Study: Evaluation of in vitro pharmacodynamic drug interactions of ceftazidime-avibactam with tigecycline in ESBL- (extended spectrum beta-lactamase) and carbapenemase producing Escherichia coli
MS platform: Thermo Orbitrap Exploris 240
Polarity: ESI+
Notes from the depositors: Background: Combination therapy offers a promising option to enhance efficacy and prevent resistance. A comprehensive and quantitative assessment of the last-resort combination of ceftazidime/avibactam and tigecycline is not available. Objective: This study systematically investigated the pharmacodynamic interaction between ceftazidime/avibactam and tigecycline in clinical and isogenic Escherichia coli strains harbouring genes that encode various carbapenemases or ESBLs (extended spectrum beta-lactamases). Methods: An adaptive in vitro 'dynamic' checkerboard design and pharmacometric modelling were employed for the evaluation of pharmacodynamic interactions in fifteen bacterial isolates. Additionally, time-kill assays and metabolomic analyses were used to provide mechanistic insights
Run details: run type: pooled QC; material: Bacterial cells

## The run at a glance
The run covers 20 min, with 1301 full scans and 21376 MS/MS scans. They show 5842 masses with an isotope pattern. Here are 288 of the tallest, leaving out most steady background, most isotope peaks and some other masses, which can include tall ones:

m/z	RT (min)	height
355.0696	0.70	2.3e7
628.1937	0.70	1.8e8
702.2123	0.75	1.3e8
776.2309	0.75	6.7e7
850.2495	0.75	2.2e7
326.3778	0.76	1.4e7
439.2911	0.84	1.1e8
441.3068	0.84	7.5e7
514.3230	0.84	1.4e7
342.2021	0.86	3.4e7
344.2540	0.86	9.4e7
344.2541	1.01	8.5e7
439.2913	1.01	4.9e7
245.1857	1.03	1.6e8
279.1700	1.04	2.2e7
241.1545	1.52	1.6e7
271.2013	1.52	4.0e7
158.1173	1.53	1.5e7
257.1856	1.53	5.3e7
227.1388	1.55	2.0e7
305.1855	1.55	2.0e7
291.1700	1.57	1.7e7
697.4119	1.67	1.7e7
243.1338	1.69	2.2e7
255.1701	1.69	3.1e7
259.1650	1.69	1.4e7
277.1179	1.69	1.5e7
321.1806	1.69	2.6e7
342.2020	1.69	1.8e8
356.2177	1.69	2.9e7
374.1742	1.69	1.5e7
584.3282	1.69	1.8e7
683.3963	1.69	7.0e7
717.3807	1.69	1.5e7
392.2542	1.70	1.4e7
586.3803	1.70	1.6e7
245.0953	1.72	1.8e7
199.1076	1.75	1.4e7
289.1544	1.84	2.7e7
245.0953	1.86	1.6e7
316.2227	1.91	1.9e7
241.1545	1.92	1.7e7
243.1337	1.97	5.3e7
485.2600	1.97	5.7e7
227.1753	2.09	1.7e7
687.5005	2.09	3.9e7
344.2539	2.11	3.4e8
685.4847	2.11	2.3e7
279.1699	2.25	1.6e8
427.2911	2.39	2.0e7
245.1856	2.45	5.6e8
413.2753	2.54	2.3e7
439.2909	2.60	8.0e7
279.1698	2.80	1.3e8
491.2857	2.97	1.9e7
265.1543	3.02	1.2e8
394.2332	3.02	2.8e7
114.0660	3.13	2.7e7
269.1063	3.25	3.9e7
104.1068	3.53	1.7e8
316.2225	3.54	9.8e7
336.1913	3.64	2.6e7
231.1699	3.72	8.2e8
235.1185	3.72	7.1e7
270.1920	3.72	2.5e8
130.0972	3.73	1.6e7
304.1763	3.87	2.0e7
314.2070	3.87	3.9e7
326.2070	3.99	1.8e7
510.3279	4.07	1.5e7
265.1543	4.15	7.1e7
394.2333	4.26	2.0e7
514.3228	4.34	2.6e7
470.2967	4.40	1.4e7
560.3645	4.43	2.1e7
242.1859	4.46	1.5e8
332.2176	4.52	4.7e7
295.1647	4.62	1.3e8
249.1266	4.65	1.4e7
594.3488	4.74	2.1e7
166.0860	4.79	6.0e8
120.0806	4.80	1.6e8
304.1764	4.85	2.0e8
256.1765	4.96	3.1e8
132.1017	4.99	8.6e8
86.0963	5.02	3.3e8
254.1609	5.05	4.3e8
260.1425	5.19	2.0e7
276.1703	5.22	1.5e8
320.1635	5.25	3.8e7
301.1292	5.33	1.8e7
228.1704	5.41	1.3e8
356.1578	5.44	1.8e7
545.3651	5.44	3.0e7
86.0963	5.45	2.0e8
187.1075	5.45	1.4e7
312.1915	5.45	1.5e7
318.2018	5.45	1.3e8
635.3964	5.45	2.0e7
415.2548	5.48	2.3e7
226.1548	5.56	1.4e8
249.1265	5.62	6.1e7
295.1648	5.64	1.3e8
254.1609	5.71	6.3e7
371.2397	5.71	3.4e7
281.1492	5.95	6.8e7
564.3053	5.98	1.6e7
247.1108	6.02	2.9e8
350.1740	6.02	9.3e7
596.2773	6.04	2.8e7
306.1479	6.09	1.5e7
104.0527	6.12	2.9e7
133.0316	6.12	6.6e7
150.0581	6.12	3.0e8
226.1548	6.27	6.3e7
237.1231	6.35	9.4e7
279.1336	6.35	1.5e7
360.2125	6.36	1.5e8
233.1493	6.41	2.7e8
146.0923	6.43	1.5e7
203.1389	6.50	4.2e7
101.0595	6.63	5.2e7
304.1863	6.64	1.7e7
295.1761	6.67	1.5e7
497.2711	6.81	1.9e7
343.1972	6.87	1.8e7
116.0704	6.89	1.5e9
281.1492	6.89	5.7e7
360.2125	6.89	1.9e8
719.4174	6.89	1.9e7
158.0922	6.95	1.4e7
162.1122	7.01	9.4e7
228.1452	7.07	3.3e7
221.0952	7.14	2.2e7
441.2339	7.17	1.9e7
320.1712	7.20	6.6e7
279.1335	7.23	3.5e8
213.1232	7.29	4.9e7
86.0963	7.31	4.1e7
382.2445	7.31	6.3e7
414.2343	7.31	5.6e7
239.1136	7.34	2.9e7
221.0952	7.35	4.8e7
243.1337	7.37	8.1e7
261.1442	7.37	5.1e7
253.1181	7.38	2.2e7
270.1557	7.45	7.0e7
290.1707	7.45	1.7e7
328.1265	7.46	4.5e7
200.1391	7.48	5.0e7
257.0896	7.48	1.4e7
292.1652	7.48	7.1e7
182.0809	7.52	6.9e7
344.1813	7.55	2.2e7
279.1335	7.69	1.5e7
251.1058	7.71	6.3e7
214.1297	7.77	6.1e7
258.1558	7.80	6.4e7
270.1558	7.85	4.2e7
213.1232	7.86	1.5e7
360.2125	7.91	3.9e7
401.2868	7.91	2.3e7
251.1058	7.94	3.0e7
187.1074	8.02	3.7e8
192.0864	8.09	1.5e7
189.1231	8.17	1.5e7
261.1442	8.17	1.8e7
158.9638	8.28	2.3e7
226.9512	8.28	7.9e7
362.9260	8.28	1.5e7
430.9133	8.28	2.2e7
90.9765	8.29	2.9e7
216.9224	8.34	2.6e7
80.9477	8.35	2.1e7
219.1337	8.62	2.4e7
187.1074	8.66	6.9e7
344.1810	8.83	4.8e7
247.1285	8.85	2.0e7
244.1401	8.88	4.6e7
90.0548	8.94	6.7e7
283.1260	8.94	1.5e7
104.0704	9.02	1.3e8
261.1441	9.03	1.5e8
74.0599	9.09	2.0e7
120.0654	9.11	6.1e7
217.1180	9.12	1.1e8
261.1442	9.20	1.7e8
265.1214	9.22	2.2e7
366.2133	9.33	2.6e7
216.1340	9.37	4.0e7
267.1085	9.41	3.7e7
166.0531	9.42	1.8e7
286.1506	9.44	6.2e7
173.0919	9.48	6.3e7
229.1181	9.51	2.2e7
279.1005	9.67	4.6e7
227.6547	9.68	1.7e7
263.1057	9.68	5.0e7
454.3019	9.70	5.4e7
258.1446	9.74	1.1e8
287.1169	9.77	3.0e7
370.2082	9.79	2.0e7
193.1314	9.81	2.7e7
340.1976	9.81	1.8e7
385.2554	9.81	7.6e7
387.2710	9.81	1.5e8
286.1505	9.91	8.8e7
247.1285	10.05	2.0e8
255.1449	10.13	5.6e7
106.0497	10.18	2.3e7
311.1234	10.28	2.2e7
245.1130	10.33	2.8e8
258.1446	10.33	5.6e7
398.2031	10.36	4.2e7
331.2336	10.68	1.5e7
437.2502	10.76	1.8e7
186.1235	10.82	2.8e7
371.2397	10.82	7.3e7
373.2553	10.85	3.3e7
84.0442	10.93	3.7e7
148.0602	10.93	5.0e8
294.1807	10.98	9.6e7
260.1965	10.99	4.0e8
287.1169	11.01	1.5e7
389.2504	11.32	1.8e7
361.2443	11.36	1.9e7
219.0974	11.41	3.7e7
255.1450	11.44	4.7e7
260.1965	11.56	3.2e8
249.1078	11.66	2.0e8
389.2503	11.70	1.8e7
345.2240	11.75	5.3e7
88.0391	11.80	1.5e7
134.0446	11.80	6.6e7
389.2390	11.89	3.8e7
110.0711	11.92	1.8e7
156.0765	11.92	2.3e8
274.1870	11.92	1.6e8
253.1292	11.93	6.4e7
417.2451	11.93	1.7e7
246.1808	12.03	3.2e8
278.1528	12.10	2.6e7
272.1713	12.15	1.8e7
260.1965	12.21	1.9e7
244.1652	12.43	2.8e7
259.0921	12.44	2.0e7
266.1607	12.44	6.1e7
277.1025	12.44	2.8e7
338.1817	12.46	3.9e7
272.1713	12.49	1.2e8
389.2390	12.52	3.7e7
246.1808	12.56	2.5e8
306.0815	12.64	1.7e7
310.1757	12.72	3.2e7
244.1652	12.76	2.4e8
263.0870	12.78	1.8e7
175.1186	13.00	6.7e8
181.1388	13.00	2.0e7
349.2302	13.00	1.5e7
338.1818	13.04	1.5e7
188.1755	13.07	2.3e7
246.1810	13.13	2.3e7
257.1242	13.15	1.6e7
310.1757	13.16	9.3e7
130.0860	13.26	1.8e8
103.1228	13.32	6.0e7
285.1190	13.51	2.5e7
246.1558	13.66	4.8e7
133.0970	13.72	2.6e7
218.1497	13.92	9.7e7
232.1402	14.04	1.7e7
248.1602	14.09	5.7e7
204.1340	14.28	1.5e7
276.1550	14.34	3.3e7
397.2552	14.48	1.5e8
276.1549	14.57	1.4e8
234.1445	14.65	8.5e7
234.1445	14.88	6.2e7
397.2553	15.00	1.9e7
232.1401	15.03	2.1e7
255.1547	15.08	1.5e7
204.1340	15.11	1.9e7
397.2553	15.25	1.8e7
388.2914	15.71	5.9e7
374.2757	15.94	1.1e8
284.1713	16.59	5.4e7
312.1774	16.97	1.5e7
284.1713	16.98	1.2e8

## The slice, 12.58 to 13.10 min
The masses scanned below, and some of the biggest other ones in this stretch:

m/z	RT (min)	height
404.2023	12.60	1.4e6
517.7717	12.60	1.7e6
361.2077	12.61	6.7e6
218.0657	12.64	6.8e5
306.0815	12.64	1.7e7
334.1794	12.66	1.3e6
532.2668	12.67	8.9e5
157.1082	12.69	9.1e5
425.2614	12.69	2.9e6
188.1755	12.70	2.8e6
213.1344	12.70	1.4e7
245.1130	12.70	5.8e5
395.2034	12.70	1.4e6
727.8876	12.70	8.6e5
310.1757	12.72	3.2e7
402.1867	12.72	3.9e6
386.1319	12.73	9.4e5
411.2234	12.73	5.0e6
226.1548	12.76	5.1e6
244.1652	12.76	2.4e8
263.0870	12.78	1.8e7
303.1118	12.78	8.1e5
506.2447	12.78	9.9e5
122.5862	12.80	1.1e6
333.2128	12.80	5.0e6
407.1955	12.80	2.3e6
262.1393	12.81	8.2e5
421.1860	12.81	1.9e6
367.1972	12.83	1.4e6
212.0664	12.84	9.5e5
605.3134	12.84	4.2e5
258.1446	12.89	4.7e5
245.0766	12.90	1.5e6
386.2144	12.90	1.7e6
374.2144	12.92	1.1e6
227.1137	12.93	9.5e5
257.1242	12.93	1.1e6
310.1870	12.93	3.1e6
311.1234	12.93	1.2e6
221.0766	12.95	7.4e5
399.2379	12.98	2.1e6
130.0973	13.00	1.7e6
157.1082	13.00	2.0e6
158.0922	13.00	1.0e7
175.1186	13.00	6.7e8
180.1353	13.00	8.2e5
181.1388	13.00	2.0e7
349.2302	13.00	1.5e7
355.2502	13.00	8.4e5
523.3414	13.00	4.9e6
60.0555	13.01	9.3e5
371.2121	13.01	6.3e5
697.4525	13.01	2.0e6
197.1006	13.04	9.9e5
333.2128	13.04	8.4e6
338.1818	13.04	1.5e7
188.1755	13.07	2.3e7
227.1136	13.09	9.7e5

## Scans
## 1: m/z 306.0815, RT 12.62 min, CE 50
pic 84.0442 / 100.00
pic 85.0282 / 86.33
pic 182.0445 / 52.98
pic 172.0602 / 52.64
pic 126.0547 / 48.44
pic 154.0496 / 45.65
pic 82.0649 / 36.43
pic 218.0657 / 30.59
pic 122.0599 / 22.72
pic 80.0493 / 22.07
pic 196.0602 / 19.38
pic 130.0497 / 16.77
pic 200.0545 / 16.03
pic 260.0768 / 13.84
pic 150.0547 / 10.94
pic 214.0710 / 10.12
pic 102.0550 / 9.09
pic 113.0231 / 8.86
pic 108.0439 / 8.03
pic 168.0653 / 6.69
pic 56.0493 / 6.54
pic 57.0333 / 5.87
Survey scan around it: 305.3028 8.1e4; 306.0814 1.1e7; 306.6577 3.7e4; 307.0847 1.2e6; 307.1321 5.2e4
Ion C11H16NO9+, likely [M+H]+ of C11H15NO9; structure open. Class: Carboxylic acids and derivatives.
Annotated peaks:
56.0493 C3H6N+
57.0333 C3H5O+
80.0493 C5H6N+
82.0649 C5H8N+
84.0442 C4H6NO+
85.0282 C4H5O2+
102.0550 C4H8NO2+
108.0439 C6H6NO+
113.0231 C5H5O3+
122.0599 C7H8NO+
126.0547 C6H8NO2+
130.0497 C5H8NO3+
150.0547 C8H8NO2+
154.0496 C7H8NO3+
168.0653 C8H10NO3+
172.0602 C7H10NO4+
182.0445 C8H8NO4+
196.0602 C9H10NO4+
200.0545 C8H10NO5+
214.0710 C9H12NO5+ (C2H4O4 lost)
218.0657 C8H12NO6+ (C3H4O3 lost)
260.0768 C10H14NO7+ (CH2O2 lost)

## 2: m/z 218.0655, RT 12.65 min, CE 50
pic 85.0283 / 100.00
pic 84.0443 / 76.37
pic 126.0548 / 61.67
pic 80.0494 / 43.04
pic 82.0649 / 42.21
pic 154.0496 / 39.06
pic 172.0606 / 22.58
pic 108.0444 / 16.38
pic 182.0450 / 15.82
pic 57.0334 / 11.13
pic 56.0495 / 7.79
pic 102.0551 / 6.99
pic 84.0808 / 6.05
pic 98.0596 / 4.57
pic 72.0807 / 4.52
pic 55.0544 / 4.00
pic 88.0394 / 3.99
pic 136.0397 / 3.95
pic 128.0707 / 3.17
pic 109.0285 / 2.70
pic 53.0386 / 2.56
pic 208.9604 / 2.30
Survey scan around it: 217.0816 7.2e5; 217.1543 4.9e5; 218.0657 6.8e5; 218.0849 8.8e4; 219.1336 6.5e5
Appears at about the same time as scan 1, whose fragments include this mass, so it may be a piece broken off in the ion source. From this scan alone: The ion is C8H12NO6+.
Annotated peaks:
55.0544 C4H7+
56.0495 C3H6N+
57.0334 C3H5O+
72.0807 C4H10N+
80.0494 C5H6N+
82.0649 C5H8N+
84.0443 C4H6NO+
84.0808 C5H10N+
85.0283 C4H5O2+
98.0596 C5H8NO+
102.0551 C4H8NO2+
108.0444 C6H6NO+
126.0548 C6H8NO2+ (C2H4O4 lost)
154.0496 C7H8NO3+ (CH2O2 + H2O lost)
172.0606 C7H10NO4+ (CH2O2 lost)
182.0450 C8H8NO4+ (2 H2O lost)

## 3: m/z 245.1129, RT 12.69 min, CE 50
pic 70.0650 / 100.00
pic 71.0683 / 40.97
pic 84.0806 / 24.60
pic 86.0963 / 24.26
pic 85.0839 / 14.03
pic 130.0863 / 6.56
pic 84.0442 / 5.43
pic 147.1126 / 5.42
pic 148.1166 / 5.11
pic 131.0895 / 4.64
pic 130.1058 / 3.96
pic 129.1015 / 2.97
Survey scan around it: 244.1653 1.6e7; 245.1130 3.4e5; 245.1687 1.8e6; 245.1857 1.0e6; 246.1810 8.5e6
Ion C10H17N2O5+, likely [M+H]+ of C10H16N2O5; structure open.
Ranked candidates for C10H16N2O5 [M+H]+:
Prolylglutamic acid, O=C(O)CCC(NC(=O)C1CCCN1)C(=O)O (0.44)
other (0.56)
Annotated peaks:
70.0650 C4H8N+
84.0442 C4H6NO+
84.0806 C5H10N+
86.0963 C5H12N+
130.0863 C6H12NO2+
147.1126 C6H15N2O2+ (C4H2O3 lost)

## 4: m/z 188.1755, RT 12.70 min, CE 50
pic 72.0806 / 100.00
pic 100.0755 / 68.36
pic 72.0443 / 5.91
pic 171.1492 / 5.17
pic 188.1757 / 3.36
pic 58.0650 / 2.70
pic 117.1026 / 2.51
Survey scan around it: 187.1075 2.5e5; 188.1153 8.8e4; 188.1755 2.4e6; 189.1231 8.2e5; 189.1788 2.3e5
[M+H]+ of C9H21N3O. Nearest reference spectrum N1-Acetylspermidine, CC(=O)NCCCNCCCCN; the fit is partial, so an isomer is as likely.
Annotated peaks:
58.0650 C3H8N+
72.0443 C3H6NO+
72.0806 C4H10N+
100.0755 C5H10NO+ (C4H12N2 lost)
117.1026 C5H13N2O+ (C4H9N lost)
171.1492 C9H19N2O+ (NH3 lost)
188.1757 C9H22N3O+ (precursor)

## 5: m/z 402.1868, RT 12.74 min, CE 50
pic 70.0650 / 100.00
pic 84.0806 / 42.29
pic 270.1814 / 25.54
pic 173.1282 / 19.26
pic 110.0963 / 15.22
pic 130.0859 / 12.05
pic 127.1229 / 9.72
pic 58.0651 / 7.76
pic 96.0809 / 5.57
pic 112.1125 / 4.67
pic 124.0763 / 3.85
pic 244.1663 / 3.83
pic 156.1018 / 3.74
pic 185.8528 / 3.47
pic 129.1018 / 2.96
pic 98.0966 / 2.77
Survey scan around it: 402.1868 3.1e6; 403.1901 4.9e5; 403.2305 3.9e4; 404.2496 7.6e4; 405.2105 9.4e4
Formula only (level 4): C17H27N3O8, [M+H]+.
Annotated peaks:
58.0651 C3H8N+
70.0650 C4H8N+
84.0806 C5H10N+
96.0809 C6H10N+
110.0963 C7H12N+
112.1125 C7H14N+
127.1229 C7H15N2+
130.0859 C6H12NO2+
173.1282 C8H17N2O2+
270.1814 C13H24N3O3+

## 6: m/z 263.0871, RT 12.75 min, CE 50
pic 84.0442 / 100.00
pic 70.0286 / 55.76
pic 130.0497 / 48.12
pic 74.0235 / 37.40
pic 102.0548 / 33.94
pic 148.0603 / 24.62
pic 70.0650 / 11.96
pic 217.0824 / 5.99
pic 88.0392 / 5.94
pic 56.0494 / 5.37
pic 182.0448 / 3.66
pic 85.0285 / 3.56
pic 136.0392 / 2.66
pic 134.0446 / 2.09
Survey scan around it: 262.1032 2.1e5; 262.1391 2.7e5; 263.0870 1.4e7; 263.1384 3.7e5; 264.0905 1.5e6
Ion C9H15N2O7+, likely [M+H]+ of C9H14N2O7; structure open.
Ranked candidates for C9H14N2O7 [M+H]+:
beta-Asp-Glu, NC(CC(=O)NC(CCC(=O)O)C(=O)O)C(=O)O (0.25)
Glutamylaspartate, NC(CCC(=O)NC(CC(=O)O)C(=O)O)C(=O)O (0.07)
Asp-Glu, NC(CC(=O)O)C(=O)NC(CCC(=O)O)C(=O)O (0.05)
NC(CCC(=O)O)C(=O)NC(CC(=O)O)C(=O)O (0.03)
other (0.60)
Annotated peaks:
56.0494 C3H6N+
70.0286 C3H4NO+
70.0650 C4H8N+
74.0235 C2H4NO2+
84.0442 C4H6NO+
88.0392 C3H6NO2+
102.0548 C4H8NO2+
130.0497 C5H8NO3+
148.0603 C5H10NO4+
217.0824 C8H13N2O5+ (CH2O2 lost)

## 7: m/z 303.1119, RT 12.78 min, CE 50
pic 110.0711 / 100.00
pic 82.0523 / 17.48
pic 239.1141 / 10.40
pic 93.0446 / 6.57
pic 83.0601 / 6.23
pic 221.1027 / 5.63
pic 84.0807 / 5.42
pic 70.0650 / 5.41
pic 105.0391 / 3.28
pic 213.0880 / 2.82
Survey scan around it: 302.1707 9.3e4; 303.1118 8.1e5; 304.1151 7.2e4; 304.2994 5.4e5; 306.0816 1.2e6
Ion C11H19N4O4S+, likely [M+H]+ of C11H18N4O4S; structure open. Class: Carboxylic acids and derivatives.
Ranked candidates for C11H18N4O4S [M+H]+:
CS(=O)CCC(NC(=O)C(N)Cc1cnc[nH]1)C(=O)O (0.25)
other (0.75)
Annotated peaks:
70.0650 C4H8N+
83.0601 C4H7N2+
84.0807 C5H10N+
93.0446 C5H5N2+
110.0711 C5H8N3+
221.1027 C10H13N4O2+
239.1141 C10H15N4O3+ (CH4OS lost)

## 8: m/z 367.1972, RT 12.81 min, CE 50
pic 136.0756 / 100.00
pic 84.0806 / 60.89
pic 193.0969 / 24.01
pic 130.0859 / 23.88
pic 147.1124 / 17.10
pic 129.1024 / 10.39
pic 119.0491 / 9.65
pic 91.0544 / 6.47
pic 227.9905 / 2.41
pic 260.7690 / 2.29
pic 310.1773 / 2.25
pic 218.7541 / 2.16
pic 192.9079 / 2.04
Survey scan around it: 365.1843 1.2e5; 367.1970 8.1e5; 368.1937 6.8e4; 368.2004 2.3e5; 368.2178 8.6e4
Ion C17H27N4O5+, likely [M+H]+ of C17H26N4O5; structure open. Class: Polypeptides.
Ranked candidates for C17H26N4O5 [M+H]+:
Gly-Tyr-Lys, NCCCCC(NC(=O)C(Cc1ccc(O)cc1)NC(=O)CN)C(=O)O (0.48)
tyrosylglycyllysine, NCCCCC(NC(=O)CNC(=O)C(N)Cc1ccc(O)cc1)C(=O)O (0.05)
other (0.47)
Annotated peaks:
84.0806 C5H10N+
91.0544 C7H7+
119.0491 C8H7O+
129.1024 C6H13N2O+
130.0859 C6H12NO2+
136.0756 C8H10NO+
147.1124 C6H15N2O2+
193.0969 C10H13N2O2+

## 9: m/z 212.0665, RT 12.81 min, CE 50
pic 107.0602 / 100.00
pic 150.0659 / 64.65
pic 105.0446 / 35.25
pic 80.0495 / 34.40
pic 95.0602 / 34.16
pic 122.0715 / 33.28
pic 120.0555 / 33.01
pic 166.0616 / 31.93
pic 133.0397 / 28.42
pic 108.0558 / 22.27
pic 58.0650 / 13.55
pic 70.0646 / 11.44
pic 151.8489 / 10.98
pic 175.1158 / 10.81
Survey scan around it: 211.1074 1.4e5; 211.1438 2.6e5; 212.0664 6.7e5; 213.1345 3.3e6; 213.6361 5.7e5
Ion C8H10N3O4+, likely [M+H]+ of C8H9N3O4; structure open.
Ranked candidates for C8H9N3O4 [M+H]+:
O=C(O)C1Cc2[nH]cnc2C(C(=O)O)N1 (0.23)
O=C(O)C1Cc2nc[nH]c2CN1C(=O)O (0.03)
other (0.74)
Annotated peaks:
70.0646 C4H8N+
80.0495 C5H6N+
95.0602 C5H7N2+
105.0446 C6H5N2+
107.0602 C6H7N2+
108.0558 C5H6N3+
120.0555 C6H6N3+ (C2H4O4 lost)
122.0715 C6H8N3+ (C2H2O4 lost)
133.0397 C7H5N2O+ (CH5NO3 lost)
150.0659 C7H8N3O+ (CH2O3 lost)
166.0616 C7H8N3O2+ (CH2O2 lost)

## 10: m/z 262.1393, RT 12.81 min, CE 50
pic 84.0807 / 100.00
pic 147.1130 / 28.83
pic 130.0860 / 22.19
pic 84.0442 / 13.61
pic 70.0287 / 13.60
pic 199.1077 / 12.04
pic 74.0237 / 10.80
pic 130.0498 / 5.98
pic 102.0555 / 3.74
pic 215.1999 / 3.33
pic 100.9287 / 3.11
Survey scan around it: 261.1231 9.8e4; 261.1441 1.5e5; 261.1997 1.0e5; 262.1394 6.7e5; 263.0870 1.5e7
The ion is C10H20N3O5+. Class: Carboxylic acids and derivatives.
Annotated peaks:
70.0287 C3H4NO+
74.0237 C2H4NO2+
84.0442 C4H6NO+
84.0807 C5H10N+
130.0498 C5H8NO3+
130.0860 C6H12NO2+
147.1130 C6H15N2O2+
199.1077 C9H15N2O3+ (CH5NO2 lost)

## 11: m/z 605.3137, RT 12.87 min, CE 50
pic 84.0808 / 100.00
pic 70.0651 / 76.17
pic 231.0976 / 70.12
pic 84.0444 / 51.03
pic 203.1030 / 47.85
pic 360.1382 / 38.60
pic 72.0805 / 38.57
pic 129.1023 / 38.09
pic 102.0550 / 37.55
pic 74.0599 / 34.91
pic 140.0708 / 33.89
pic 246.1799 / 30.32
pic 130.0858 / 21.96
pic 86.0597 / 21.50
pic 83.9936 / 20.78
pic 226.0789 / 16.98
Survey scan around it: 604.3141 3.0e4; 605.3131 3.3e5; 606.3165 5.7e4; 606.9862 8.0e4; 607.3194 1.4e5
Ion C25H45N6O11+, likely [M+H]+ of C25H44N6O11; structure open. Class: Carboxylic acids and derivatives.
Annotated peaks:
70.0651 C4H8N+
72.0805 C4H10N+
74.0599 C3H8NO+
84.0444 C4H6NO+
84.0808 C5H10N+
86.0597 C4H8NO+
102.0550 C4H8NO2+
129.1023 C6H13N2O+
130.0858 C6H12NO2+
140.0708 C7H10NO2+
231.0976 C9H15N2O5+
360.1382 C12H20N6O7+•

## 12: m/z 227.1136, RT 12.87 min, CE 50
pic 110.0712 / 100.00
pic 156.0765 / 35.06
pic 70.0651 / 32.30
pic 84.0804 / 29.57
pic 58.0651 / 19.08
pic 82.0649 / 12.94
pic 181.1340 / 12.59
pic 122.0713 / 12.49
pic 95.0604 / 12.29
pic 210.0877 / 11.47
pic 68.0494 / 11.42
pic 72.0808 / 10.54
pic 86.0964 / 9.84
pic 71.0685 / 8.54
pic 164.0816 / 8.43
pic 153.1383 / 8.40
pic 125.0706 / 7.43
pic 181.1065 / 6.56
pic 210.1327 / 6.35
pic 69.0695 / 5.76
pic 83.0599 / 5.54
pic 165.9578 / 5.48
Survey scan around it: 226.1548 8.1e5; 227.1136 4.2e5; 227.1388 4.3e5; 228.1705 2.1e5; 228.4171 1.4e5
The ion is C9H15N4O3+. Class: Carboxylic acids and derivatives. May be an in-source fragment.
Annotated peaks:
58.0651 C3H8N+
68.0494 C4H6N+
69.0695 C5H9+
70.0651 C4H8N+
72.0808 C4H10N+
82.0649 C5H8N+
83.0599 C4H7N2+
84.0804 C5H10N+
86.0964 C5H12N+
95.0604 C5H7N2+
110.0712 C5H8N3+
122.0713 C6H8N3+
125.0706 C6H9N2O+
156.0765 C6H10N3O2+ (C3H5NO lost)
164.0816 C8H10N3O+ (CH5NO2 lost)
210.0877 C9H12N3O3+ (NH3 lost)

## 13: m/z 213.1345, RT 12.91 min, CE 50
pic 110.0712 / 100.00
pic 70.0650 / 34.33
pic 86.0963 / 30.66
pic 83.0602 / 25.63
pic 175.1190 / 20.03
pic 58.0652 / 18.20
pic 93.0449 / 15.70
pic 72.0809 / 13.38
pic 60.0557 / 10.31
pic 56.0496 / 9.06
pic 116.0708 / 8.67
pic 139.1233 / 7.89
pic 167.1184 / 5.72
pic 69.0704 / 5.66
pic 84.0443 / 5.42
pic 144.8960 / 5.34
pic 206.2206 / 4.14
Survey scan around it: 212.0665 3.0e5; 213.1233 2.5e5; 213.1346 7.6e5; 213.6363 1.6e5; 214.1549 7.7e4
Ion C9H17N4O2+, likely [M+H]+ of C9H16N4O2; structure open.
Ranked candidates for C9H16N4O2 [M+H]+:
3-aminopropyl (2S)-2-amino-3-(1H-imidazol-5-yl)propanoate, NCCCOC(=O)C(N)Cc1cnc[nH]1 (0.13)
NC(Cc1cnc[nH]1)C(=O)NCCCO (in silico) (0.06)
other (0.81)
Annotated peaks:
56.0496 C3H6N+
58.0652 C3H8N+
69.0704 C5H9+
70.0650 C4H8N+
72.0809 C4H10N+
83.0602 C4H7N2+
84.0443 C4H6NO+
86.0963 C5H12N+
93.0449 C5H5N2+
110.0712 C5H8N3+
116.0708 C5H10NO2+ (C4H7N3 lost)
139.1233 C8H15N2+ (CH2N2O2 lost)
175.1190 C6H15N4O2+ (C3H2 lost)

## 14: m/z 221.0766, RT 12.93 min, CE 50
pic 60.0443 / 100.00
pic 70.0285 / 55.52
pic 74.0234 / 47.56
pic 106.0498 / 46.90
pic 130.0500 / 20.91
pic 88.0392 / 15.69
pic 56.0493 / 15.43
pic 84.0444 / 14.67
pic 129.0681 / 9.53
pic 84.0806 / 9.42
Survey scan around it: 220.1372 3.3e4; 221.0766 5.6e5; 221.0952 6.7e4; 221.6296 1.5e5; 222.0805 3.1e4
Ion C7H13N2O6+, likely [M+H]+ of C7H12N2O6; structure open. Class: Carboxylic acids and derivatives.
Ranked candidates for C7H12N2O6 [M+H]+:
beta-Aspartylserine, NC(CC(=O)NC(CO)C(=O)O)C(=O)O (0.43)
other (0.57)
Annotated peaks:
56.0493 C3H6N+
60.0443 C2H6NO+
70.0285 C3H4NO+
74.0234 C2H4NO2+
84.0444 C4H6NO+
84.0806 C5H10N+
88.0392 C3H6NO2+
106.0498 C3H8NO3+
130.0500 C5H8NO3+ (C2H5NO3 lost)

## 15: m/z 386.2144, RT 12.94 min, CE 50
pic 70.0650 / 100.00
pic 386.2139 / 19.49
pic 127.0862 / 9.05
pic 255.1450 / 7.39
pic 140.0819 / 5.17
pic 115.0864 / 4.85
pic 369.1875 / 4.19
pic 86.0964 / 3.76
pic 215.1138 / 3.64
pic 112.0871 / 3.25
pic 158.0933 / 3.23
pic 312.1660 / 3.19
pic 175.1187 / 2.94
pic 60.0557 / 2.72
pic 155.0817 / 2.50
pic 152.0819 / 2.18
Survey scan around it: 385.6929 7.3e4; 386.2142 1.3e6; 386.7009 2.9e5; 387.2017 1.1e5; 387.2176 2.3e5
Ion C15H28N7O5+, likely [M+H]+ of C15H27N7O5; structure open. Class: Polypeptides.
Ranked candidates for C15H27N7O5 [M+H]+:
NCC(=O)NCC(=O)N1CCCC1C(=O)NC(CCCN=C(N)N)C(=O)O (0.13)
other (0.87)
Annotated peaks:
70.0650 C4H8N+
115.0864 C5H11N2O+
127.0862 C6H11N2O+
140.0819 C6H10N3O+
255.1450 C11H19N4O3+
369.1875 C15H25N6O5+ (NH3 lost)
386.2139 C15H28N7O5+ (precursor)

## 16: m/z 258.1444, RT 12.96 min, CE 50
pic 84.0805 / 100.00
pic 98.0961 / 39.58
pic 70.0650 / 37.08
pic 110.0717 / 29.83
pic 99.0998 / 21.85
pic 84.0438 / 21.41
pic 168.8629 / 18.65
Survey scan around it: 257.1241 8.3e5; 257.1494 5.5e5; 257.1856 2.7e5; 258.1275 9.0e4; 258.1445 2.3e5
Best ion formula, uncertain: C11H20N3O4+.
Annotated peaks:
70.0650 C4H8N+
84.0438 C4H6NO+
84.0805 C5H10N+
98.0961 C6H12N+
110.0717 C5H8N3+

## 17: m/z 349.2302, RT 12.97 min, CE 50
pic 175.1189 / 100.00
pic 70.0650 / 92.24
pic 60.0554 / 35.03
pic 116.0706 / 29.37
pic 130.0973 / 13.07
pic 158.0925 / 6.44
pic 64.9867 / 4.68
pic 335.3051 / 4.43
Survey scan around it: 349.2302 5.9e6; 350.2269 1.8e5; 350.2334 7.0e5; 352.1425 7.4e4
The ion is C12H29N8O4+. Class: Carboxylic acids and derivatives.
Annotated peaks:
70.0650 C4H8N+
116.0706 C5H10NO2+
130.0973 C5H12N3O+
158.0925 C6H12N3O2+
175.1189 C6H15N4O2+

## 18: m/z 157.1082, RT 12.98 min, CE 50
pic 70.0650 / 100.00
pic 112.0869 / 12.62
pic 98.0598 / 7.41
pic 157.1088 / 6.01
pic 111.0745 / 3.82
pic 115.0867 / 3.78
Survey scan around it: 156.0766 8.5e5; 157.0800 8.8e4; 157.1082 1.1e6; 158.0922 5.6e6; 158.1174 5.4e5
The ion is C6H13N4O+. Class: Carboxylic acids and derivatives.
Annotated peaks:
70.0650 C4H8N+ (C2H5N3O lost)
98.0598 C5H8NO+ (CH5N3 lost)
112.0869 C5H10N3+ (CH3NO lost)
157.1088 C6H13N4O+ (precursor)

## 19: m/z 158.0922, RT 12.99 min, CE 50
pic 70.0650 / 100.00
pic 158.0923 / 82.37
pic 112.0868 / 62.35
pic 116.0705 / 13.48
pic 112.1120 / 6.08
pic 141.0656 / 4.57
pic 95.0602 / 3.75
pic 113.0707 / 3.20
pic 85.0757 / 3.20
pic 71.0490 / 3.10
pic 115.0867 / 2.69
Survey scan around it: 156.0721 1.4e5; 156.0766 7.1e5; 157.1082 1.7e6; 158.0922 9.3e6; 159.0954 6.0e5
The ion is C6H12N3O2+. Class: Carboxylic acids and derivatives. May be an in-source fragment.
Annotated peaks:
70.0650 C4H8N+ (C2H4N2O2 lost)
112.0868 C5H10N3+ (CH2O2 lost)
116.0705 C5H10NO2+ (CH2N2 lost)
141.0656 C6H9N2O2+ (NH3 lost)
158.0923 C6H12N3O2+ (precursor)

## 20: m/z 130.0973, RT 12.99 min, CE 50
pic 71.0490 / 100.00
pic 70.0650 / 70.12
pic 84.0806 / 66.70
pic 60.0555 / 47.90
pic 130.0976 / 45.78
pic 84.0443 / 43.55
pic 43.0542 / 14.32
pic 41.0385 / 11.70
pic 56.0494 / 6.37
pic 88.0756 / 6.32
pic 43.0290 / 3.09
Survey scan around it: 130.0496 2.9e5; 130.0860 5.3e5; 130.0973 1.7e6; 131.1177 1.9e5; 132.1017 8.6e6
Elutes with scan 17, which has this ion among its fragments, so it may be a piece formed before the scan. From this scan alone: Ion C5H12N3O+, likely [M+H]+ of C5H11N3O; structure open.
Ranked candidates:
4-guanidinobutanal, N=C(N)NCCCC=O as [M+H]+ (0.34)
1-(diaminomethylidene)pyrrolidin-1-ium-2-ol, NC(N)=[N+]1CCCC1O as [M+H]+ (0.11)
other (0.55)
Annotated peaks:
41.0385 C3H5+ (C2H7N3O lost)
43.0542 C3H7+ (C2H5N3O lost)
56.0494 C3H6N+ (C2H6N2O lost)
70.0650 C4H8N+ (CH4N2O lost)
71.0490 C4H7O+ (CH5N3 lost)
84.0443 C4H6NO+ (CH6N2 lost)
88.0756 C4H10NO+ (CH2N2 lost)
130.0976 C5H12N3O+ (precursor)

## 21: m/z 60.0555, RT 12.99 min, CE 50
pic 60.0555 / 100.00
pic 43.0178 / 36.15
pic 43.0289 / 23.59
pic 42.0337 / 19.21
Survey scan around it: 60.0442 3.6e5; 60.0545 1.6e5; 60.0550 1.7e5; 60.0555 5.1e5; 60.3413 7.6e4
Appears at about the same time as scan 17, whose fragments include this mass, so it may be a piece formed before the scan. From this scan alone: The ion is CH6N3+. May be an in-source fragment. The spectrum may be mixed.

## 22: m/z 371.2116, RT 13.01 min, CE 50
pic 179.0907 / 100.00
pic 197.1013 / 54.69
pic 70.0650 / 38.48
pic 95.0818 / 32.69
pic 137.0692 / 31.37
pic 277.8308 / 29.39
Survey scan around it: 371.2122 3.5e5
Comes out with scan 17, and the two masses fit one molecule, C12H28N8O4, as [M+H]+ there and [M+Na]+ here. That would make the ion C12H28N8NaO4+.
Annotated peaks:
70.0650 C4H8N+
137.0692 C5H10N2NaO+
179.0907 C6H12N4NaO+
197.1013 C6H14N4NaO2+

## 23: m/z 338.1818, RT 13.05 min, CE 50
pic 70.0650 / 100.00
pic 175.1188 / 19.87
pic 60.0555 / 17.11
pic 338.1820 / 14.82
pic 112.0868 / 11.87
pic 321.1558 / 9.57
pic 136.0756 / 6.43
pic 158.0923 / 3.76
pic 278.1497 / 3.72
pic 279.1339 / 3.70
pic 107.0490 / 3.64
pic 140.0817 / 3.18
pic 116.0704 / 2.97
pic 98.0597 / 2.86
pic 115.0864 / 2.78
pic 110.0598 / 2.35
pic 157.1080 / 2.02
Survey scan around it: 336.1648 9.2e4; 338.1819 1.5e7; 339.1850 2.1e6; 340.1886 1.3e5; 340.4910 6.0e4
The ion is C15H24N5O4+.
Annotated peaks:
70.0650 C4H8N+
112.0868 C5H10N3+
136.0756 C8H10NO+
175.1188 C6H15N4O2+
321.1558 C15H21N4O4+ (NH3 lost)
338.1820 C15H24N5O4+ (precursor)

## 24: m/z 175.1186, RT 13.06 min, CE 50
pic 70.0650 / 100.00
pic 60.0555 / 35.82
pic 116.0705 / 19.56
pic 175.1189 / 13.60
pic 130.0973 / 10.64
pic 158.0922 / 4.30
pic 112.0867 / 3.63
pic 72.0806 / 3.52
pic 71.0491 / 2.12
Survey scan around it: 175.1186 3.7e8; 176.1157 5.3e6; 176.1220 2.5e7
Neutral formula C6H14N4O2 ([M+H]+); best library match Arginine, SMILES N=C(N)NCCCC(N)C(=O)O. Class: Organic acids and derivatives > Carboxylic acids and derivatives.
Annotated peaks:
70.0650 C4H8N+
71.0491 C4H7O+
72.0806 C4H10N+
112.0867 C5H10N3+ (CH5NO2 lost)
116.0705 C5H10NO2+ (piece *CCCC(N)C(=O)O)
130.0973 C5H12N3O+ (CH3NO lost)
158.0922 C6H12N3O2+ (NH3 lost)
175.1189 C6H15N4O2+ (precursor)

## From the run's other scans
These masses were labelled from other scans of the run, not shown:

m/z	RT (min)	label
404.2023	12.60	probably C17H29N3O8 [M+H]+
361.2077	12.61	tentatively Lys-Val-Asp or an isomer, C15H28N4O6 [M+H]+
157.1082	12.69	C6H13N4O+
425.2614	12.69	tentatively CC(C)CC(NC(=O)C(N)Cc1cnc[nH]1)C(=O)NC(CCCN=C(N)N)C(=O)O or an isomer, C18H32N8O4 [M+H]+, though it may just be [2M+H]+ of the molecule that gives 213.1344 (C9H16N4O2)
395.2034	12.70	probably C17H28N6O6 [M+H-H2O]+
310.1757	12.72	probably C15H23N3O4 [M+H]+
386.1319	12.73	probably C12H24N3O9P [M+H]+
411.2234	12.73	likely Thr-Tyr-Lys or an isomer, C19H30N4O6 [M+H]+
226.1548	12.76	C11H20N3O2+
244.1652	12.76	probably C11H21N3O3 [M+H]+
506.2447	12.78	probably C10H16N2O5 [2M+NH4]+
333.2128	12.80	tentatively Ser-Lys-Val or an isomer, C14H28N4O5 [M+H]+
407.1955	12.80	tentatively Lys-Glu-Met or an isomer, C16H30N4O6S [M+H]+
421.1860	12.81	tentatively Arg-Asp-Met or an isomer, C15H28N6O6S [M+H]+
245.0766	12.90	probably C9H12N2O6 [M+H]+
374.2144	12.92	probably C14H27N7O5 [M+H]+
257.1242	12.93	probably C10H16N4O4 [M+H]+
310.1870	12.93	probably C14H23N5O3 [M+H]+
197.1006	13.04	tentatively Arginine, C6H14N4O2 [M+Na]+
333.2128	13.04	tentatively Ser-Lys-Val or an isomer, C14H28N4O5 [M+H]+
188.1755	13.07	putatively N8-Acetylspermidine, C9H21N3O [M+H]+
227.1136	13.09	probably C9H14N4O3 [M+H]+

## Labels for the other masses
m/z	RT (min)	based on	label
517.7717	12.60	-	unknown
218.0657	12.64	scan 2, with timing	C8H12NO6+, probably an in-source fragment of the molecule that gives 306.0815 (C11H15NO9)
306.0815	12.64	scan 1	probably C11H15NO9 [M+H]+
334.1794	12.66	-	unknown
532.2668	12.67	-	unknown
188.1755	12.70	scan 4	tentatively N1-Acetylspermidine or an isomer, C9H21N3O [M+H]+
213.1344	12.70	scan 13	probably C9H16N4O2 [M+H]+
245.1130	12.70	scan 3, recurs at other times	probably C10H16N2O5 [M+H]+ (perhaps background, or a peak's tail)
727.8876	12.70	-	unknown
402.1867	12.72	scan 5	probably C17H27N3O8 [M+H]+
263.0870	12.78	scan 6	probably C9H14N2O7 [M+H]+
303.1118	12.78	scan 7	probably C11H18N4O4S [M+H]+
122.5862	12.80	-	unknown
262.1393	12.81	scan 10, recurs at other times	C10H20N3O5+ (perhaps background, or a peak's tail)
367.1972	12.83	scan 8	probably C17H26N4O5 [M+H]+
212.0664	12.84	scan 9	probably C8H9N3O4 [M+H]+
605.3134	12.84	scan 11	probably C25H44N6O11 [M+H]+
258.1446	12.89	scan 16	tentatively C11H20N3O4+
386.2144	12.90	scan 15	probably C15H27N7O5 [M+H]+
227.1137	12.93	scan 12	C9H15N4O3+
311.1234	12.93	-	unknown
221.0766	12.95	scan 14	probably C7H12N2O6 [M+H]+
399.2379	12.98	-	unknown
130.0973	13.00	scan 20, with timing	C5H12N3O+, probably an in-source fragment of the molecule that gives 175.1186 (putatively Arginine)
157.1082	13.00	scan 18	C6H13N4O+
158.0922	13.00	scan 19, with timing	probably [M+H-NH3]+ of the molecule that gives 175.1186 (putatively Arginine)
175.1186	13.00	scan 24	putatively Arginine, C6H14N4O2 [M+H]+
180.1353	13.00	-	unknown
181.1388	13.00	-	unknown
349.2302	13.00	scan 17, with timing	probably [2M+H]+ of the molecule that gives 175.1186 (putatively Arginine)
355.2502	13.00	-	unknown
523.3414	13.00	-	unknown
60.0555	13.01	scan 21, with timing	CH6N3+, probably an in-source fragment of the molecule that gives 175.1186 (putatively Arginine)
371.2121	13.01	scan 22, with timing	probably [2M+Na]+ of the molecule that gives 175.1186 (putatively Arginine)
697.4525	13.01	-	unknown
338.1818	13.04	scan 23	C15H24N5O4+

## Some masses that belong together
- At 12.64 min, 2 masses probably come from one molecule, C11H15NO9: 306.0815 [M+H]+ and 218.0657 fragment.
- At 13.00 min, 6 masses probably come from one molecule, putatively Arginine (C6H14N4O2): 175.1186 [M+H]+, 349.2302 [2M+H]+, 371.2121 [2M+Na]+, 158.0922 [M+H-NH3]+, 60.0555 fragment and 130.0973 fragment.